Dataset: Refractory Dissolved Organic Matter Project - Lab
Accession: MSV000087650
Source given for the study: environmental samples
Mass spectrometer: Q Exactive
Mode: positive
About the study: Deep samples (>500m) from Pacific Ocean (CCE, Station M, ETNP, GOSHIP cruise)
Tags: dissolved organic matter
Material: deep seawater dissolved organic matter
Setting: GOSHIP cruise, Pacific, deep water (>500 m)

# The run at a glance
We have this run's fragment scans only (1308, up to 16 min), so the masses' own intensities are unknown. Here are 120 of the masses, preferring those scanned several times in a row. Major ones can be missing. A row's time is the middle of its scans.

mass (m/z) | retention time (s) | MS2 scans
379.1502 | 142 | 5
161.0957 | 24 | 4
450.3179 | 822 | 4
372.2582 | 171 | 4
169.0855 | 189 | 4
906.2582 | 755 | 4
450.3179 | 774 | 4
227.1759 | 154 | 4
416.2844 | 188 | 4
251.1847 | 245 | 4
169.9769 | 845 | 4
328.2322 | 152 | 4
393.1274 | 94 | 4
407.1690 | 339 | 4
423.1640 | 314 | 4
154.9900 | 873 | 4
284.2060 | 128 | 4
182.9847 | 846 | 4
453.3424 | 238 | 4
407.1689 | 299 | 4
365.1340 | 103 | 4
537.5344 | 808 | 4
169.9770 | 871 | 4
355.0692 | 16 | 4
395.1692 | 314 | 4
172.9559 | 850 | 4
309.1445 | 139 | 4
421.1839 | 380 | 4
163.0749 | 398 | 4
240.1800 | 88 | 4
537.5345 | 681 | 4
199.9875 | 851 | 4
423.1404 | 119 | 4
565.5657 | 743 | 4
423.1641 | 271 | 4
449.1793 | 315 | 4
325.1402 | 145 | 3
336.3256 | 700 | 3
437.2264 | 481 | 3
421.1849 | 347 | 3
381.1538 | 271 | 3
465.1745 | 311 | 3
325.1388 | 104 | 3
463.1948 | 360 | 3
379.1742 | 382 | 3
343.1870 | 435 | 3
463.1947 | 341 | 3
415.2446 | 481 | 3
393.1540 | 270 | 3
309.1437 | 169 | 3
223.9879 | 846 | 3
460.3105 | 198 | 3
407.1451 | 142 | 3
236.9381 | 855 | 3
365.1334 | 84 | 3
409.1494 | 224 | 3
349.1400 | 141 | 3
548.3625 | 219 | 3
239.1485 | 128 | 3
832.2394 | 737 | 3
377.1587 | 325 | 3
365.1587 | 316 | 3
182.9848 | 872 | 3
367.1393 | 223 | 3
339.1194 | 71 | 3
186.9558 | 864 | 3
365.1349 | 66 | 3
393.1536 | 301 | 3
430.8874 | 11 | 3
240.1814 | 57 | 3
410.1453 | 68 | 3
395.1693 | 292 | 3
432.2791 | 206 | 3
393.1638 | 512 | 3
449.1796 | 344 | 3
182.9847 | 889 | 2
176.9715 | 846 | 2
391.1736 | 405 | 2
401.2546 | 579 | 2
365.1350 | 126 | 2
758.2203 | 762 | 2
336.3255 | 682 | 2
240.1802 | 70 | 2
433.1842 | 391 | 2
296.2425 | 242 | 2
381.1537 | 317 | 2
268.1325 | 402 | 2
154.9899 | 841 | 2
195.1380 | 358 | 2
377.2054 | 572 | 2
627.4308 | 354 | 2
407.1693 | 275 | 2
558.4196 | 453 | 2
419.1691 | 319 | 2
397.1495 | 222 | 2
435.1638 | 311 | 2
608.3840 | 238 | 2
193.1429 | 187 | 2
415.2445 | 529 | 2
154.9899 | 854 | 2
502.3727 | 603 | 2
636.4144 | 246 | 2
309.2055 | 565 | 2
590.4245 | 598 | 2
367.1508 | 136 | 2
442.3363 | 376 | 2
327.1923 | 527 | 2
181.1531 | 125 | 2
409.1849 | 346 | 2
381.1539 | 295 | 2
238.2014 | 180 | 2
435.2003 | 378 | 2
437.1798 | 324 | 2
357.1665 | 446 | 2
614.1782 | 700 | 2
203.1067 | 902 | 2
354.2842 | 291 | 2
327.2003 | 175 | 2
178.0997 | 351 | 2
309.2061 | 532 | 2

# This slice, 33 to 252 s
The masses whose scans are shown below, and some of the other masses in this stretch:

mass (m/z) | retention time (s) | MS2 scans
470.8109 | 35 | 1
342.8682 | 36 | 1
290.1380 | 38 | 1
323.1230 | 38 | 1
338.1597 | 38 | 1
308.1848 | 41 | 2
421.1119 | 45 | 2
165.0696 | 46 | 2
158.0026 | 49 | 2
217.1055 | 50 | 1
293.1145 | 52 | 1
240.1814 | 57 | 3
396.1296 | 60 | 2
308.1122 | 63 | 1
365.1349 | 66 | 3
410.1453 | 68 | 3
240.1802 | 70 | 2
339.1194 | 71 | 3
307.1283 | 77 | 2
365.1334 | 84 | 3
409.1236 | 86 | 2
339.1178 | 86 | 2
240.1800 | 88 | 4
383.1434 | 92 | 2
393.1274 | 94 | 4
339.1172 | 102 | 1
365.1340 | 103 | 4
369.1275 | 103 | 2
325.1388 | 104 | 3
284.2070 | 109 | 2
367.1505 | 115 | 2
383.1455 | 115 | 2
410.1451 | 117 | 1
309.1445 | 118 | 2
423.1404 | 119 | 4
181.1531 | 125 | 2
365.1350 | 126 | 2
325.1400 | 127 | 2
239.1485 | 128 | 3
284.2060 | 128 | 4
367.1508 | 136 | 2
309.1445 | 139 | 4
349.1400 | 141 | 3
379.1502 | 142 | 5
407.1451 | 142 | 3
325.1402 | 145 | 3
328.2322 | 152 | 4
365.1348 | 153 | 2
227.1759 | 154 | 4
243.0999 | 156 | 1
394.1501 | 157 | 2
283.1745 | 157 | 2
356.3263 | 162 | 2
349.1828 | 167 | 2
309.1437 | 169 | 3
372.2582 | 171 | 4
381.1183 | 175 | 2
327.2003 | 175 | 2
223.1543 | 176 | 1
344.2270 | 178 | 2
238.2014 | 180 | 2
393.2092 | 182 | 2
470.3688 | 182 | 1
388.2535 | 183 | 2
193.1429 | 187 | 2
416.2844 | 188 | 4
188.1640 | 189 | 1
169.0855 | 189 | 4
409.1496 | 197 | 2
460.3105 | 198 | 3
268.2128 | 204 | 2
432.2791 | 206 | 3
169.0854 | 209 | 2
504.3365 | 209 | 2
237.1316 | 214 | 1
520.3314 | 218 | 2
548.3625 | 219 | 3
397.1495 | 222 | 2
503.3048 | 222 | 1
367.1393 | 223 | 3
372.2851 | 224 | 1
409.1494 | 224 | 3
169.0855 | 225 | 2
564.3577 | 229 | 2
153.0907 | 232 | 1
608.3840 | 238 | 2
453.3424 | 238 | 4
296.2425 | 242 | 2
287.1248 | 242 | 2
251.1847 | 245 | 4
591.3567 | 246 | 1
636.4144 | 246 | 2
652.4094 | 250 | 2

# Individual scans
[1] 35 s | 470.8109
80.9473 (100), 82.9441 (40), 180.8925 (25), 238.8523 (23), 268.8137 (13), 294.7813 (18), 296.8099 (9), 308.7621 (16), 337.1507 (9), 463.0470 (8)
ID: Reads as inorganic or metal-containing ion.

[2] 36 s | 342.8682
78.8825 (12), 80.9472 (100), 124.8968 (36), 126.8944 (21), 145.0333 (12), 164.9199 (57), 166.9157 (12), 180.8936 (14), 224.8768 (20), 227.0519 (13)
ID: Reads as inorganic or metal-containing ion.

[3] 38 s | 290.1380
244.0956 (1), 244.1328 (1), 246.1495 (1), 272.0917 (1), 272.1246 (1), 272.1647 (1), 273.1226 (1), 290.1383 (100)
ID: Best ion formula, uncertain: C16H20NO4+.

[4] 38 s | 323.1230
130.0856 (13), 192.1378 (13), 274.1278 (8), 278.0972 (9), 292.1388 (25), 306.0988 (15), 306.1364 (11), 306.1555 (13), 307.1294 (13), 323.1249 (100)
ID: Best ion formula, uncertain: C15H19N2O6+. The call may need more than this one scan.

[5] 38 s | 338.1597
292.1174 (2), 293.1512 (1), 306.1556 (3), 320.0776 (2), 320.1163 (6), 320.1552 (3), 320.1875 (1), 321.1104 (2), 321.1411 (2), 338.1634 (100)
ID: Neutral losses: C2H6O to 292.1174.

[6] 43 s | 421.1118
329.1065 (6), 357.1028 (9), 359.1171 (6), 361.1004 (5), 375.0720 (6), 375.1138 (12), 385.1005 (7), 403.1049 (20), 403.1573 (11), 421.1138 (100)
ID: Not annotated.

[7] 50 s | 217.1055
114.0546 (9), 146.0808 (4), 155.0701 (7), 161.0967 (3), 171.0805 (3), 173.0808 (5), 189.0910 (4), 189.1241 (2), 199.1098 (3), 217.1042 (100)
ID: Fragments with one fitting formula: 155.0701 C8H11O3+, 146.0808 C6H12NO3+.

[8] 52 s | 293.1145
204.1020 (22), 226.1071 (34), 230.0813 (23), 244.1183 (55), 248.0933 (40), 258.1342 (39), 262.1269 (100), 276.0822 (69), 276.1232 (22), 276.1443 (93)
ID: Neutral losses: CH3NO to 248.0933.

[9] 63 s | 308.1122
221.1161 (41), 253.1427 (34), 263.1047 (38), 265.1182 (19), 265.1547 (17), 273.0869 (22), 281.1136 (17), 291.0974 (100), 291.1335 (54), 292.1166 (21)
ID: Reads as metal adduct ion.

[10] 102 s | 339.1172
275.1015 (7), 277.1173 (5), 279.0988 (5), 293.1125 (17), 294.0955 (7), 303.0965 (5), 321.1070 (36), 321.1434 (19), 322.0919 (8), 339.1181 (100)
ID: Likely formula C15H18N2O7 ([M+H]+, ion C15H19N2O7+). This scan alone may not settle the call.
Peak formulas, by exact mass: 275.1015 C14H15N2O4+ (CH2O2 + H2O lost); 277.1173 C14H17N2O4+ (CH2O3 lost); 293.1125 C14H17N2O5+ (CH2O2 lost); 294.0955 C14H16NO6+ (CH3NO lost); 303.0965 C15H15N2O5+ (2 H2O lost); 321.1070 C15H17N2O6+ (H2O lost); 322.0919 C15H16NO7+ (NH3 lost); 339.1181 precursor

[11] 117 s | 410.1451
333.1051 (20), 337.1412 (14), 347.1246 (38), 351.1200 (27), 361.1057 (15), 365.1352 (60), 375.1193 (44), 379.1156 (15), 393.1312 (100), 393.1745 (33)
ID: No annotation.

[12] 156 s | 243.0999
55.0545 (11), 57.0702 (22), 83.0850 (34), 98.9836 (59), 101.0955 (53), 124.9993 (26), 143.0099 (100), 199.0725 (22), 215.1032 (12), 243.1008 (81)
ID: Fragments with one fitting formula: 101.0955 C6H13O+, 83.0850 C6H11+, 57.0702 C4H9+, 55.0545 C4H7+.

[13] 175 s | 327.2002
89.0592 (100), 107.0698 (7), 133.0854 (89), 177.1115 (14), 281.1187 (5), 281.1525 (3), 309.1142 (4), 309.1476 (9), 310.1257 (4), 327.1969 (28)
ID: Likely heptaethylene glycol, OCCOCCOCCOCCOCCOCCOCCO (C14H30O8, [M+H]+).
Peak formulas, by exact mass: 89.0592 C4H9O2+ from *CCOCCO; 107.0698 C4H11O3+ from *OCCOCCO; 133.0854 C6H13O3+ from *CCOCCOCCO; 177.1115 C8H17O4+ from *CCOCCOCCOCCO; 327.1969 precursor
Structure candidates for C14H30O8 [M+H]+, most likely first: heptaethylene glycol, OCCOCCOCCOCCOCCOCCOCCO: 85%; none of these: 15%

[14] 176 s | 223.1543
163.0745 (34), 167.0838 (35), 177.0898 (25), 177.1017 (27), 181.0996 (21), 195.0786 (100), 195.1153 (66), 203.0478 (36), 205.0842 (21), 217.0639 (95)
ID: Not annotated.

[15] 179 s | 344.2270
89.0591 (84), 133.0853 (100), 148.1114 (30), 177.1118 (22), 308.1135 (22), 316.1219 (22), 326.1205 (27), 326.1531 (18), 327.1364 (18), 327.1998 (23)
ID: Appears at about the same time as scan 13, and together they fit one molecule, C14H30O8, as [M+H]+ there and [M+NH4]+ here. So this ion is probably C14H34NO8+.
Peak formulas, by exact mass: 89.0591 C4H9O2+; 133.0853 C6H13O3+; 177.1118 C8H17O4+; 327.1998 C14H31O8+ (NH3 lost)

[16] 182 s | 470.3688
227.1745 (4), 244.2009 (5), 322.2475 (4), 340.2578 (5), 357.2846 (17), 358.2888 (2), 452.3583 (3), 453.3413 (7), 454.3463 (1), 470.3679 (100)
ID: Likely formula C24H47N5O4 ([M+H]+, ion C24H48N5O4+). Likely class: Carboxylic acids and derivatives.
Peak formulas, by exact mass: 227.1745 C12H23N2O2+; 244.2009 C12H26N3O2+; 322.2475 C18H32N3O2+; 340.2578 C18H34N3O3+; 357.2846 C18H37N4O3+; 452.3583 C24H46N5O3+ (H2O lost); 453.3413 C24H45N4O4+ (NH3 lost); 470.3679 precursor
Structure candidates, most likely first: NCCCCCC(=O)NCCCCCC(=O)NCCCCCC(=O)NCCCCCC(N)=O as [M+H]+ (in silico): 18%; O=C1CCCCCNC(=O)CCCCCNC(=O)CCCCCNC(=O)CCCCCN1 as [M+NH4]+: 5%; none of these: 77%

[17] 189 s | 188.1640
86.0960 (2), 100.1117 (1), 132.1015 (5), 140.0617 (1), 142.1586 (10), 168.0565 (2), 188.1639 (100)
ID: Likely formula C10H21NO2 ([M+H]+, ion C10H22NO2+). Likely class: Carboxylic acids and derivatives.
Peak formulas, by exact mass: 86.0960 C5H12N+; 100.1117 C6H14N+ (C4H8O2 lost); 132.1015 C6H14NO2+ (C4H8 lost); 142.1586 C9H20N+ (CH2O2 lost); 188.1639 precursor
Structure candidates for C10H21NO2 [M+H]+, most likely first: 2-(dibutylamino)acetic acid, CCCCN(CCCC)CC(=O)O: 36%; none of these: 64%

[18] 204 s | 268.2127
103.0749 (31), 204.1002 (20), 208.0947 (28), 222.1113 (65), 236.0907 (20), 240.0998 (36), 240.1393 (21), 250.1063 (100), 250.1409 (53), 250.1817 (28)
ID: Not annotated.

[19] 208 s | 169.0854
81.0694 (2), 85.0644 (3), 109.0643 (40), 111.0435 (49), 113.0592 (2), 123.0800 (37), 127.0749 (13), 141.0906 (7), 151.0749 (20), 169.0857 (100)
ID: Likely formula C9H12O3 ([M+H]+, ion C9H13O3+).
Peak formulas, by exact mass: 81.0694 C6H9+ (C3H4O3 lost); 85.0644 C5H9O+ (C4H4O2 lost); 109.0643 C7H9O+ (C2H4O2 lost); 111.0435 C6H7O2+ (C3H6O lost); 113.0592 C6H9O2+ (C3H4O lost); 123.0800 C8H11O+ (CH2O2 lost); 127.0749 C7H11O2+ (C2H2O lost); 141.0906 C8H13O2+ (CO lost); 151.0749 C9H11O2+ (H2O lost); 169.0857 precursor
Structure candidates for C9H12O3 [M+H]+, most likely first: 3-methyl-2-(3-oxobutyl)-2H-furan-5-one, CC(=O)CCC1OC(=O)C=C1C: 40%; 3,5-dimethyl-5-(2-oxopropyl)furan-2-one, CC(=O)CC1(C)C=C(C)C(=O)O1: 10%; CC(=O)CCC1=C(C)COC1=O (in silico): 5%; none of these: 45%

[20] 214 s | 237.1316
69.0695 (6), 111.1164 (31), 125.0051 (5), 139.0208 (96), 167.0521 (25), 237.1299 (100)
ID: Fragments with one fitting formula: 111.1164 C8H15+, 69.0695 C5H9+.

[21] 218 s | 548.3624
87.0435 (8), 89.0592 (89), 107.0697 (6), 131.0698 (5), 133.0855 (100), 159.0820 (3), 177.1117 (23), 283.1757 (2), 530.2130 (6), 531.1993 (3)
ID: Likely formula C24H50O12 ([M+NH4]+, ion C24H54NO12+). Likely class: Organooxygen compounds.
Peak formulas, by exact mass: 87.0435 C4H7O2+; 89.0592 C4H9O2+; 107.0697 C4H11O3+; 131.0698 C6H11O3+; 133.0855 C6H13O3+; 177.1117 C8H17O4+
Structure candidates for C24H50O12 [M+NH4]+, most likely first: CCOCCOCCOCCOCCOCCOCCOCCOCCOCCOCCOCCO (in silico): 13%; none of these: 87%

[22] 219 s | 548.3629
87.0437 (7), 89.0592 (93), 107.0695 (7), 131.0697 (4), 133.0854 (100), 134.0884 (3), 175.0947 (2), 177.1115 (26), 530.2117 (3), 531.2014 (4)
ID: Likely formula C24H50O12 ([M+NH4]+, ion C24H54NO12+). Likely class: Organooxygen compounds.
Peak formulas, by exact mass: 87.0437 C4H7O2+; 89.0592 C4H9O2+; 107.0695 C4H11O3+; 131.0697 C6H11O3+; 133.0854 C6H13O3+; 177.1115 C8H17O4+
Structure candidates for C24H50O12 [M+NH4]+, most likely first: CCOCCOCCOCCOCCOCCOCCOCCOCCOCCOCCOCCO (in silico): 13%; none of these: 87%

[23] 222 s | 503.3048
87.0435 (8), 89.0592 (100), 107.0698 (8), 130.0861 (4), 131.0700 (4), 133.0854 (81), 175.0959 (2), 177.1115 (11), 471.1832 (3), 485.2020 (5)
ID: [M+H]+ of undecaethylene glycol (C22H46O12); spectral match. OCCOCCOCCOCCOCCOCCOCCOCCOCCOCCOCCO. Belongs to Organic oxygen compounds > Organooxygen compounds.
Peak formulas, by exact mass: 87.0435 C4H7O2+; 89.0592 C4H9O2+ from *CCOCCO; 107.0698 C4H11O3+ from *OCCOCCO; 131.0700 C6H11O3+; 133.0854 C6H13O3+ from *CCOCCOCCO; 175.0959 C8H15O4+; 177.1115 C8H17O4+ from *CCOCCOCCOCCO

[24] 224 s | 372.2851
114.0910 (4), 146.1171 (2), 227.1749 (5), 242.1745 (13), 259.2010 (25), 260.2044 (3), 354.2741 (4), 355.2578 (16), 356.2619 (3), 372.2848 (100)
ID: Likely formula C19H37N3O4 ([M+H]+, ion C19H38N3O4+).
Peak formulas, by exact mass: 114.0910 C6H12NO+; 146.1171 C7H16NO2+; 227.1749 C12H23N2O2+; 242.1745 C13H24NO3+; 259.2010 C13H27N2O3+; 354.2741 C19H36N3O3+ (H2O lost); 355.2578 C19H35N2O4+ (NH3 lost); 372.2848 precursor
Structure candidates for C19H37N3O4 [M+H]+, most likely first: COC(=O)CCCCCNC(=O)CCCCCNC(=O)CCCCCN (in silico): 21%; none of these: 79%

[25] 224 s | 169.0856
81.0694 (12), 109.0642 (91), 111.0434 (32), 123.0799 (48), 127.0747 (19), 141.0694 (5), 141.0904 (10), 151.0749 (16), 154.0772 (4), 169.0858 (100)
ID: Likely formula C9H12O3 ([M+H]+, ion C9H13O3+).
Peak formulas, by exact mass: 81.0694 C6H9+ (C3H4O3 lost); 109.0642 C7H9O+ (C2H4O2 lost); 111.0434 C6H7O2+ (C3H6O lost); 123.0799 C8H11O+ (CH2O2 lost); 127.0747 C7H11O2+ (C2H2O lost); 141.0904 C8H13O2+ (CO lost); 151.0749 C9H11O2+ (H2O lost); 169.0858 precursor
Structure candidates for C9H12O3 [M+H]+, most likely first: 3-methyl-2-(3-oxobutyl)-2H-furan-5-one, CC(=O)CCC1OC(=O)C=C1C: 40%; 3,5-dimethyl-5-(2-oxopropyl)furan-2-one, CC(=O)CC1(C)C=C(C)C(=O)O1: 10%; CC(=O)CCC1=C(C)COC1=O (in silico): 5%; none of these: 45%

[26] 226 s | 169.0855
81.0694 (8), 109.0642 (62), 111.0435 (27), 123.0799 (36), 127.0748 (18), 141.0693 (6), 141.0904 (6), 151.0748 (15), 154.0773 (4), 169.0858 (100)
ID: Likely formula C9H12O3 ([M+H]+, ion C9H13O3+).
Peak formulas, by exact mass: 81.0694 C6H9+ (C3H4O3 lost); 109.0642 C7H9O+ (C2H4O2 lost); 111.0435 C6H7O2+ (C3H6O lost); 123.0799 C8H11O+ (CH2O2 lost); 127.0748 C7H11O2+ (C2H2O lost); 141.0904 C8H13O2+ (CO lost); 151.0748 C9H11O2+ (H2O lost); 169.0858 precursor
Structure candidates for C9H12O3 [M+H]+, most likely first: 3-methyl-2-(3-oxobutyl)-2H-furan-5-one, CC(=O)CCC1OC(=O)C=C1C: 11%; 3,5-dimethyl-5-(2-oxopropyl)furan-2-one, CC(=O)CC1(C)C=C(C)C(=O)O1: 4%; 8-oxaspiro[4.5]decane-7,9-dione, O=C1CC2(CCCC2)CC(=O)O1: 3%; none of these: 82%

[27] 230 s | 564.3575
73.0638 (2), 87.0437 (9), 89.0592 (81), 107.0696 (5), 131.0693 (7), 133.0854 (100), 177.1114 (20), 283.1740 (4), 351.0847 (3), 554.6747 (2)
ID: Formula C24H50O13, ion [M+NH4]+. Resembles dodecaethylene glycol (OCCOCCOCCOCCOCCOCCOCCOCCOCCOCCOCCOCCO) but not peak for peak; possibly an isomer. Class: Organic oxygen compounds > Organooxygen compounds.
Peak formulas, by exact mass: 73.0638 C4H9O+; 87.0437 C4H7O2+; 89.0592 C4H9O2+; 131.0693 C6H11O3+; 133.0854 C6H13O3+; 177.1114 C8H17O4+

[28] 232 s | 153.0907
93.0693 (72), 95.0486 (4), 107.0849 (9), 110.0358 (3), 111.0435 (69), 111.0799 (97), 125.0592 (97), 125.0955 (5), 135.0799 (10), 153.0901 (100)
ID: Composition C9H13O2+; not identified further.
Peak formulas, by exact mass: 93.0693 C7H9+ (C2H4O2 lost); 95.0486 C6H7O+ (C3H6O lost); 107.0849 C8H11+ (CH2O2 lost); 111.0435 C6H7O2+ (C3H6 lost); 111.0799 C7H11O+ (C2H2O lost); 125.0592 C7H9O2+ (C2H4 lost); 125.0955 C8H13O+ (CO lost); 135.0799 C9H11O+ (H2O lost); 153.0901 precursor

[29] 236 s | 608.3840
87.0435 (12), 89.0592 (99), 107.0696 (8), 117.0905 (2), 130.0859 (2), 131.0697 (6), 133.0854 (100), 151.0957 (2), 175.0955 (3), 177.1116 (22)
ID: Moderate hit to HO-PEG13-OH, OCCOCCOCCOCCOCCOCCOCCOCCOCCOCCOCCOCCOCCO; C26H54O14 as [M+NH4]+. The formula is firmer than the structure.
Peak formulas, by exact mass: 87.0435 C4H7O2+; 89.0592 C4H9O2+; 117.0905 C6H13O2+; 133.0854 C6H13O3+; 177.1116 C8H17O4+

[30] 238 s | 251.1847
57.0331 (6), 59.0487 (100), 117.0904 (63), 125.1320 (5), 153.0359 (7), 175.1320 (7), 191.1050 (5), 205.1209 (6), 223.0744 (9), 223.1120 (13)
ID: Likely formula C12H26O5 ([M+H]+, ion C12H27O5+). Likely class: Organooxygen compounds.
Peak formulas, by exact mass: 57.0331 C3H5O+; 59.0487 C3H7O+; 117.0904 C6H13O2+; 125.1320 C9H17+; 175.1320 C9H19O3+ (C3H8O2 lost)
Structure candidates for C12H26O5 [M+H]+, most likely first: Tetrapropylene glycol, CC(O)COC(C)COC(C)COC(C)CO: 44%; CC(O)COC(C)COCC(C)OCC(C)O: 5%; none of these: 51%

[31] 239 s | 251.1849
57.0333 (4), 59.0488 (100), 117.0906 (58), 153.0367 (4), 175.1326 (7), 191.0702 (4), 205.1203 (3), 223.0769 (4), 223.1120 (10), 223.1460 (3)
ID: Likely formula C12H26O5 ([M+H]+, ion C12H27O5+). Likely class: Organooxygen compounds.
Peak formulas, by exact mass: 59.0488 C3H7O+; 117.0906 C6H13O2+; 175.1326 C9H19O3+ (C3H8O2 lost)
Structure candidates for C12H26O5 [M+H]+, most likely first: Tetrapropylene glycol, CC(O)COC(C)COC(C)COC(C)CO: 26%; CC(O)COCC(C)OC(C)COCC(C)O: 11%; none of these: 63%

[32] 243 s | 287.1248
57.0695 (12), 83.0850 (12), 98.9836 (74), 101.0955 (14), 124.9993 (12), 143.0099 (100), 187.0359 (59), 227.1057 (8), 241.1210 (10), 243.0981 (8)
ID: Likely formula C10H23O7P ([M+H]+, ion C10H24O7P+). Likely class: Organic phosphoric acids and derivatives.
Peak formulas, by exact mass: 57.0695 C4H9+; 83.0850 C6H11+; 98.9836 H4O4P+; 101.0955 C6H13O+; 124.9993 C2H6O4P+; 143.0099 C2H8O5P+; 187.0359 C4H12O6P+; 243.0981 C8H20O6P+ (C2H4O lost)
Structure candidates for C10H23O7P [M+H]+, most likely first: CCCCOCCOP(=O)(OCCO)OCCO (in silico): 7%; CCCCOCCOP(=O)(O)OCCOCCO (in silico): 4%; none of these: 89%

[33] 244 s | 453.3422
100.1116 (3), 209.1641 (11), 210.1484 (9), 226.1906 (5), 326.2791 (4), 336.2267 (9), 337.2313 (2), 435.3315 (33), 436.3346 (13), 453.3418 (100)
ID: Composition C24H45N4O4+; not identified further. Likely class: Lactams.
Peak formulas, by exact mass: 100.1116 C6H14N+; 209.1641 C12H21N2O+; 210.1484 C12H20NO2+; 226.1906 C12H24N3O+; 326.2791 C18H36N3O2+; 336.2267 C18H30N3O3+; 435.3315 C24H43N4O3+ (H2O lost); 453.3418 precursor

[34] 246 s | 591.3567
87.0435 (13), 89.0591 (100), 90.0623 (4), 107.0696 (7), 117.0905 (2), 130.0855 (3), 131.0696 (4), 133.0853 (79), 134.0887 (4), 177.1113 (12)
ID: Level 2: HO-PEG13-OH | C26H54O14 | [M+H]+ | OCCOCCOCCOCCOCCOCCOCCOCCOCCOCCOCCOCCOCCO.
Peak formulas, by exact mass: 87.0435 C4H7O2+; 89.0591 C4H9O2+ from *CCOCCO; 117.0905 C6H13O2+; 131.0696 C6H11O3+; 133.0853 C6H13O3+ from *CCOCCOCCO; 177.1113 C8H17O4+ from *CCOCCOCCOCCO

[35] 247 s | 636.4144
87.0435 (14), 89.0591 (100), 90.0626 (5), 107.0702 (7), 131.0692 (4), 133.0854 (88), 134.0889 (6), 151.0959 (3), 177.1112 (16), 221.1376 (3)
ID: Likely formula C28H58O14 ([M+NH4]+, ion C28H62NO14+). Likely class: Organooxygen compounds.
Peak formulas, by exact mass: 87.0435 C4H7O2+; 89.0591 C4H9O2+; 107.0702 C4H11O3+; 131.0692 C6H11O3+; 133.0854 C6H13O3+; 177.1112 C8H17O4+
Structure candidates for C28H58O14 [M+NH4]+, most likely first: CCOCCOCCOCCOCCOCCOCCOCCOCCOCCOCCOCCOCCOCCO: 19%; OCCOCCOCCOCCOCCOCCOCCCCOCCOCCOCCOCCOCCOCCO (in silico): 13%; none of these: 68%

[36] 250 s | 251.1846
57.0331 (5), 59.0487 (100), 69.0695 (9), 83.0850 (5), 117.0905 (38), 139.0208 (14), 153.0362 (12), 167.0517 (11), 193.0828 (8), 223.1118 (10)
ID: Likely formula C12H26O5 ([M+H]+, ion C12H27O5+). Likely class: Organooxygen compounds.
Peak formulas, by exact mass: 57.0331 C3H5O+; 59.0487 C3H7O+; 69.0695 C5H9+; 83.0850 C6H11+; 117.0905 C6H13O2+
Structure candidates for C12H26O5 [M+H]+, most likely first: Tetrapropylene glycol, CC(O)COC(C)COC(C)COC(C)CO: 44%; CC(O)COC(C)COCC(C)OCC(C)O: 4%; none of these: 52%

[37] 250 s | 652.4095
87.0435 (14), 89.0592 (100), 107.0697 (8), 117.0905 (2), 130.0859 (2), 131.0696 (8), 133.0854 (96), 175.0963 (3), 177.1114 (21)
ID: [M+NH4]+ of C28H58O15. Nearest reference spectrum HO-PEG14-OH, OCCOCCOCCOCCOCCOCCOCCOCCOCCOCCOCCOCCOCCOCCO; the fit is partial, so an isomer is as likely.
Peak formulas, by exact mass: 87.0435 C4H7O2+; 89.0592 C4H9O2+; 117.0905 C6H13O2+; 131.0696 C6H11O3+; 133.0854 C6H13O3+; 175.0963 C8H15O4+; 177.1114 C8H17O4+

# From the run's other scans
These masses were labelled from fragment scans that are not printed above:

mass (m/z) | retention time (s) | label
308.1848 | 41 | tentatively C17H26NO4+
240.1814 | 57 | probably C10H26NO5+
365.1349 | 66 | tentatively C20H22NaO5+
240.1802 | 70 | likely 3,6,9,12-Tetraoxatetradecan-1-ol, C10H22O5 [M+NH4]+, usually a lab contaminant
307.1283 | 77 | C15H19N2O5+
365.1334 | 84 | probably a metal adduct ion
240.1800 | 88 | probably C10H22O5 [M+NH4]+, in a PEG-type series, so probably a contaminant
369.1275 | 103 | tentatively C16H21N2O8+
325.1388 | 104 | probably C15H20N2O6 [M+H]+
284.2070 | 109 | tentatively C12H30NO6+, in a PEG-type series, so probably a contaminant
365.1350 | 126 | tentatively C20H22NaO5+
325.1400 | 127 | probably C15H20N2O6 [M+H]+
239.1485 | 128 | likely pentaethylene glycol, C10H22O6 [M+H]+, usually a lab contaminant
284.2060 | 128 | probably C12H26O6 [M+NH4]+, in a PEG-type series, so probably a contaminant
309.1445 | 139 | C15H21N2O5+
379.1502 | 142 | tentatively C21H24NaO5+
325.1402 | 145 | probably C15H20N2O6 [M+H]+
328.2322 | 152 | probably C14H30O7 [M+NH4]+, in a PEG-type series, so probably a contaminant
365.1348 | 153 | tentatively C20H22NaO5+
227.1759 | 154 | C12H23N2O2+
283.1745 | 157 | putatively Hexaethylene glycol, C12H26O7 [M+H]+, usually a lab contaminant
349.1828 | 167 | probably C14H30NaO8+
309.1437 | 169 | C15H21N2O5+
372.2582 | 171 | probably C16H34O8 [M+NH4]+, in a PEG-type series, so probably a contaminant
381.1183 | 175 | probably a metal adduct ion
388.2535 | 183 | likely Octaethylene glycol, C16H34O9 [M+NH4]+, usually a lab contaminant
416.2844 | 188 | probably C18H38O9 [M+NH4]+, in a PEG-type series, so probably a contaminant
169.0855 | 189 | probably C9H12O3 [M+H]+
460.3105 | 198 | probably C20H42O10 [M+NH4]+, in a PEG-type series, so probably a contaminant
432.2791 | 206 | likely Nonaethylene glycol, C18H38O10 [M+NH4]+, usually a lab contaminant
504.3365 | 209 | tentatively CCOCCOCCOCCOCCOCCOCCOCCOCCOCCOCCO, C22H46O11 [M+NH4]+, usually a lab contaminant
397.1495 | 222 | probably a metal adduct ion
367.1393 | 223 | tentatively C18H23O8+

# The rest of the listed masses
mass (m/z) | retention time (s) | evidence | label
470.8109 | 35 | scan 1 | probably an inorganic or metal-containing ion
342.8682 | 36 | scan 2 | probably an inorganic or metal-containing ion
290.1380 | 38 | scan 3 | tentatively C16H20NO4+
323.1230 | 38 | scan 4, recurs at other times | tentatively C15H19N2O6+ (perhaps background, or a peak's tail)
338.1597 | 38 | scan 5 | unlabelled
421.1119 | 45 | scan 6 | unlabelled
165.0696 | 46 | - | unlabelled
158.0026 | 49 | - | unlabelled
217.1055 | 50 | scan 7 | unlabelled
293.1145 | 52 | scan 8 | unlabelled
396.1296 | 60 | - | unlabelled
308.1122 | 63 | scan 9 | probably a metal adduct ion
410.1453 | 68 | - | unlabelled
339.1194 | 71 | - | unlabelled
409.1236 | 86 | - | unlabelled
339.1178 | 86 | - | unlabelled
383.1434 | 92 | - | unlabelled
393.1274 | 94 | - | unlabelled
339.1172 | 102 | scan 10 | probably C15H18N2O7 [M+H]+
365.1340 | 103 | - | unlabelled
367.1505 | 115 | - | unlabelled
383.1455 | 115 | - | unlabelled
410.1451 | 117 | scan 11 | unlabelled
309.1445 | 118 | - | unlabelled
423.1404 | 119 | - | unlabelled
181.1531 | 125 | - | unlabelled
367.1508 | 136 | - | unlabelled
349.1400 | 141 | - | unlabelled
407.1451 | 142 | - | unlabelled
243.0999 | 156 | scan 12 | unlabelled
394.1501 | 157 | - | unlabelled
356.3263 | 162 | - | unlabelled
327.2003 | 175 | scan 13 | likely heptaethylene glycol, C14H30O8 [M+H]+, usually a lab contaminant
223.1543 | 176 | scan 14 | unlabelled
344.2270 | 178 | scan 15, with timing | probably [M+NH4]+ of the molecule that gives 327.2003 (likely heptaethylene glycol), usually a lab contaminant
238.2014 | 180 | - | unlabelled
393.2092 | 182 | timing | probably [M+Na]+ of the molecule that gives 388.2535 (likely Octaethylene glycol), usually a lab contaminant
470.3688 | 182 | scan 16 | probably C24H47N5O4 [M+H]+
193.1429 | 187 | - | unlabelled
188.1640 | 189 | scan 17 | probably C10H21NO2 [M+H]+
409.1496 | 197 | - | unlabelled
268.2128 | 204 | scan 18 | unlabelled
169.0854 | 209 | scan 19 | probably C9H12O3 [M+H]+
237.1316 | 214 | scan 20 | unlabelled
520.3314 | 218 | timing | probably [M+NH4]+ of the molecule that gives 503.3048 (putatively undecaethylene glycol), usually a lab contaminant
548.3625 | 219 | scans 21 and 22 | probably C24H50O12 [M+NH4]+, in a PEG-type series, so probably a contaminant
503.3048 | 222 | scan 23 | putatively undecaethylene glycol, C22H46O12 [M+H]+, usually a lab contaminant
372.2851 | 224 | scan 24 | probably C19H37N3O4 [M+H]+
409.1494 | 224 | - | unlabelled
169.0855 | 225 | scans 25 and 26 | probably C9H12O3 [M+H]+
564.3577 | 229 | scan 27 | tentatively dodecaethylene glycol or an isomer, C24H50O13 [M+NH4]+, usually a lab contaminant
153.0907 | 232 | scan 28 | C9H13O2+
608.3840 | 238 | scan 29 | tentatively HO-PEG13-OH or an isomer, C26H54O14 [M+NH4]+, usually a lab contaminant
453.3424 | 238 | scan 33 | C24H45N4O4+
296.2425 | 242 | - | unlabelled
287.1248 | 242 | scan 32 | probably C10H23O7P [M+H]+
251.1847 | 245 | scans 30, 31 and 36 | probably C12H26O5 [M+H]+
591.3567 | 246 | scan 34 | putatively HO-PEG13-OH, C26H54O14 [M+H]+, usually a lab contaminant
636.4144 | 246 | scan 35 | probably C28H58O14 [M+NH4]+, in a PEG-type series, so probably a contaminant
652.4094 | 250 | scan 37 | tentatively HO-PEG14-OH or an isomer, C28H58O15 [M+NH4]+, usually a lab contaminant

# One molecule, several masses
- At 175 s, 2 masses probably come from one molecule, likely heptaethylene glycol (C14H30O8), usually a lab contaminant: 327.2003 [M+H]+ and 344.2270 [M+NH4]+.
- At 183 s, 2 masses probably come from one molecule, likely Octaethylene glycol (C16H34O9), usually a lab contaminant: 388.2535 [M+NH4]+ and 393.2092 [M+Na]+.
- At 222 s, 2 masses probably come from one molecule, putatively undecaethylene glycol (C22H46O12), usually a lab contaminant: 503.3048 [M+H]+ and 520.3314 [M+NH4]+.